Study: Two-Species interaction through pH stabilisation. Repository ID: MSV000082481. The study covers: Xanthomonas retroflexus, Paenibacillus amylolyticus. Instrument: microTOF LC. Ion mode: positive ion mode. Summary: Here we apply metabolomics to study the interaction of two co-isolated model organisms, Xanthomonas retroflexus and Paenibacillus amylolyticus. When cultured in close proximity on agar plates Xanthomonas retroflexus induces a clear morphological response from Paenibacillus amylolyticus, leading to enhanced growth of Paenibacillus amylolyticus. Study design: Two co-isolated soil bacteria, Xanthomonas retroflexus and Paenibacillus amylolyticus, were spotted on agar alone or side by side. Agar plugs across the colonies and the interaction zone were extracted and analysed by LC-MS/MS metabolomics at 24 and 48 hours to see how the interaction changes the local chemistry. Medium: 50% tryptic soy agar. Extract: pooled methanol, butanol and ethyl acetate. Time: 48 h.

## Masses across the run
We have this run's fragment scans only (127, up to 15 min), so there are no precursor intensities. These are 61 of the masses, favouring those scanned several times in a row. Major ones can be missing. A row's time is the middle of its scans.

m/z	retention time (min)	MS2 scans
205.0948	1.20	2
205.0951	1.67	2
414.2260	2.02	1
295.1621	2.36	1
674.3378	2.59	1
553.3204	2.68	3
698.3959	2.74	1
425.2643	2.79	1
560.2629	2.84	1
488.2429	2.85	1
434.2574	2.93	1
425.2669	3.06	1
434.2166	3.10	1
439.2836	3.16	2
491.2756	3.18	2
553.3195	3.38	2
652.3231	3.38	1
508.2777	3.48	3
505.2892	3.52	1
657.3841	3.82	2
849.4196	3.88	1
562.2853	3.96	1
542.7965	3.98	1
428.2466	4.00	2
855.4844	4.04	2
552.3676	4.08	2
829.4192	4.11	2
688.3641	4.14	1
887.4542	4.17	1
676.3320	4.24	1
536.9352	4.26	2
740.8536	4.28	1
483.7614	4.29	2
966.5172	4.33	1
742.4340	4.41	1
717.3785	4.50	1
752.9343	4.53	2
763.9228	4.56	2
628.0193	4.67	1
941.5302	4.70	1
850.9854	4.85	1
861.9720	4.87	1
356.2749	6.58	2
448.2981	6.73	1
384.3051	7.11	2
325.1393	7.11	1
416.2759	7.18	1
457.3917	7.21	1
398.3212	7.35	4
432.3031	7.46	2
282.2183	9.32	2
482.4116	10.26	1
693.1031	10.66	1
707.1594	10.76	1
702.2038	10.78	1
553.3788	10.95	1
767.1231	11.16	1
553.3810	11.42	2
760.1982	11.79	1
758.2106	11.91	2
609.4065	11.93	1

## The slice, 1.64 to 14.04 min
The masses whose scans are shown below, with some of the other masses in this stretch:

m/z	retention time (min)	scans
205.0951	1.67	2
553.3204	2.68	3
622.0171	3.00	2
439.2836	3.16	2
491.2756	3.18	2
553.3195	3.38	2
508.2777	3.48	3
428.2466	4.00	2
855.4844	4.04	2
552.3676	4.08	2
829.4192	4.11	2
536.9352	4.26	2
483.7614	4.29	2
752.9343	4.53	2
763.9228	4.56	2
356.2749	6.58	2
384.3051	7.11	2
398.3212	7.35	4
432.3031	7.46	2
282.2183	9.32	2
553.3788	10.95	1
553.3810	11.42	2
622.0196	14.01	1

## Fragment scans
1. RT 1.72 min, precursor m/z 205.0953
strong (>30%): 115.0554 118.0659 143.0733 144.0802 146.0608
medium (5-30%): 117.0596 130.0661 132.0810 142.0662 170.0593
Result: Likely Tryptophan, NC(Cc1c[nH]c2ccccc12)C(=O)O (C11H12N2O2, [M+H]+). (p = 0.72). Likely class: Indoles and derivatives.
Fragment ions:
- m/z 115.0554 C9H7+ (C2H6N2O2 lost)
- m/z 118.0659 C8H8N+ from *c1c[nH]c2ccccc12
- m/z 130.0661 C9H8N+ indolylmethyl (quinolinium)
- m/z 132.0810 C9H10N+ from *Cc1c[nH]c2ccccc12
- m/z 142.0662 C10H8N+ (CH5NO2 lost)
- m/z 144.0802 C10H10N+ (CH3NO2 lost)
- m/z 146.0608 C9H8NO+ (C2H5NO lost)
- m/z 170.0593 C11H8NO+ (H2O + NH3 lost)
Structure candidates for C11H12N2O2 [M+H]+, most likely first:
- Tryptophan, NC(Cc1c[nH]c2ccccc12)C(=O)O, p=0.72
- other, p=0.28

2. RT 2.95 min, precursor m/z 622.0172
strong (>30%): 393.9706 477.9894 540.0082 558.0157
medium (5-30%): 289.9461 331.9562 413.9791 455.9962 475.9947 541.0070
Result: Likely inorganic or metal-containing ion. (p = 0.80)

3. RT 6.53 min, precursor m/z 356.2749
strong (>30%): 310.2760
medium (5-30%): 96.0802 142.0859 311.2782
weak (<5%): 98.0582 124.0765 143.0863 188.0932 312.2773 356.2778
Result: Ion formula probably C20H38NO4+. (p = 0.67).
Fragment ions:
- m/z 96.0802 C6H10N+
- m/z 142.0859 C7H12NO2+
- m/z 310.2760 C19H36NO2+ (CH2O2 lost)
- m/z 356.2778 precursor

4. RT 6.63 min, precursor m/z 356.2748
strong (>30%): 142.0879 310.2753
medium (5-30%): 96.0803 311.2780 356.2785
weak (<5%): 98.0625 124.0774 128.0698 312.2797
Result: Ion formula probably C20H38NO4+. (p = 0.67).
Fragment ions:
- m/z 96.0803 C6H10N+
- m/z 124.0774 C7H10NO+
- m/z 128.0698 C6H10NO2+
- m/z 142.0879 C7H12NO2+
- m/z 310.2753 C19H36NO2+ (CH2O2 lost)
- m/z 356.2785 precursor

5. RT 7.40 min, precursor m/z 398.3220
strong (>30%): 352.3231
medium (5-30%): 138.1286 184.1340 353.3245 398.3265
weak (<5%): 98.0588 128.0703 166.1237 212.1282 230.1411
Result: Ion formula probably C23H44NO4+. (p = 0.75).
Fragment ions:
- m/z 138.1286 C9H16N+
- m/z 166.1237 C10H16NO+
- m/z 184.1340 C10H18NO2+
- m/z 212.1282 C11H18NO3+ (C12H26O lost)
- m/z 352.3231 C22H42NO2+ (CH2O2 lost)
- m/z 398.3265 precursor

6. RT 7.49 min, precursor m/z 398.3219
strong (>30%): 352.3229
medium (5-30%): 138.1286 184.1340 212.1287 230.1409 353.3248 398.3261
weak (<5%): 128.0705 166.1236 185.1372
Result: Ion formula probably C23H44NO4+. (p = 0.75).
Fragment ions:
- m/z 128.0705 C6H10NO2+
- m/z 138.1286 C9H16N+
- m/z 184.1340 C10H18NO2+
- m/z 212.1287 C11H18NO3+ (C12H26O lost)
- m/z 230.1409 C11H20NO4+ (C12H24 lost)
- m/z 352.3229 C22H42NO2+ (CH2O2 lost)
- m/z 398.3261 precursor

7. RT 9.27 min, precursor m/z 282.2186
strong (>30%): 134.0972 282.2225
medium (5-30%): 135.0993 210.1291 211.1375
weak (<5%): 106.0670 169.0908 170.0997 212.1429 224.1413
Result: [M+H]+ of C20H27N; best candidate, uncertain: N-phenyl-4-(2,4,4-trimethylpentan-2-yl)aniline, CC(C)(C)CC(C)(C)c1ccc(Nc2ccccc2)cc1. (p = 0.58). Likely class: Benzene and substituted derivatives.
Fragment ions:
- m/z 134.0972 C9H12N+ (C11H16 lost)
- m/z 210.1291 C15H16N+ (C5H12 lost)
- m/z 282.2225 precursor
Structure candidates for C20H27N [M+H]+, most likely first:
- N-phenyl-4-(2,4,4-trimethylpentan-2-yl)aniline, CC(C)(C)CC(C)(C)c1ccc(Nc2ccccc2)cc1, p=0.58
- DBDPA, CC(C)(C)c1ccc(Nc2ccc(C(C)(C)C)cc2)cc1, p=0.10
- 4-(2-methylheptan-2-yl)-N-phenylaniline, CCCCCC(C)(C)c1ccc(Nc2ccccc2)cc1, p=0.06
- other, p=0.26

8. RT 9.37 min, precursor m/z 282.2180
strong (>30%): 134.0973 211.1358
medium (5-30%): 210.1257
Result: [M+H]+ of C20H27N; best candidate, uncertain: N-phenyl-4-(2,4,4-trimethylpentan-2-yl)aniline, CC(C)(C)CC(C)(C)c1ccc(Nc2ccccc2)cc1. (p = 0.57). Likely class: Benzene and substituted derivatives.
Fragment ions:
- m/z 134.0973 C9H12N+ (C11H16 lost)
Structure candidates for C20H27N [M+H]+, most likely first:
- N-phenyl-4-(2,4,4-trimethylpentan-2-yl)aniline, CC(C)(C)CC(C)(C)c1ccc(Nc2ccccc2)cc1, p=0.57
- DBDPA, CC(C)(C)c1ccc(Nc2ccc(C(C)(C)C)cc2)cc1, p=0.10
- 4-(2-methylheptan-2-yl)-N-phenylaniline, CCCCCC(C)(C)c1ccc(Nc2ccccc2)cc1, p=0.06
- other, p=0.27

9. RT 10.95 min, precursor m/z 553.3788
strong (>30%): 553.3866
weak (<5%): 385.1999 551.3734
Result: Likely siloxane background ion. A better scan would help confirm this. (p = 0.88)

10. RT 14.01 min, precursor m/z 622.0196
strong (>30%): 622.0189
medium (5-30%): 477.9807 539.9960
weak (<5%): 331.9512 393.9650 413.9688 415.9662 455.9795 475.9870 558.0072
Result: Likely inorganic or metal-containing ion. A better scan would help confirm this. (p = 0.75)

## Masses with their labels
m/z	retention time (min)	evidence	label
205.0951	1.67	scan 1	likely Tryptophan, C11H12N2O2 [M+H]+
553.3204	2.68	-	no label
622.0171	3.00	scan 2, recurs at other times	probably an inorganic or metal-containing ion (perhaps background, or a peak's tail)
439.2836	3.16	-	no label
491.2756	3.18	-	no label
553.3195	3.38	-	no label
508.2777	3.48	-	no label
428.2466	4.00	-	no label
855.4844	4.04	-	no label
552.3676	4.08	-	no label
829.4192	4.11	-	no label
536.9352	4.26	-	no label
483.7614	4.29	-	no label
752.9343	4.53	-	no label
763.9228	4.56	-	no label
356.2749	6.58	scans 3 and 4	tentatively C20H38NO4+
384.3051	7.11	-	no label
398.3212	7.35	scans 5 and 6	tentatively C23H44NO4+
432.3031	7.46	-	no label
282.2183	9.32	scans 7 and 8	tentatively N-phenyl-4-(2,4,4-trimethylpentan-2-yl)aniline, C20H27N [M+H]+, usually a lab contaminant
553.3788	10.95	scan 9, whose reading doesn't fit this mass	no label
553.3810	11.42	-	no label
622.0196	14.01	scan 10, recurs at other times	probably an inorganic or metal-containing ion (perhaps background, or a peak's tail)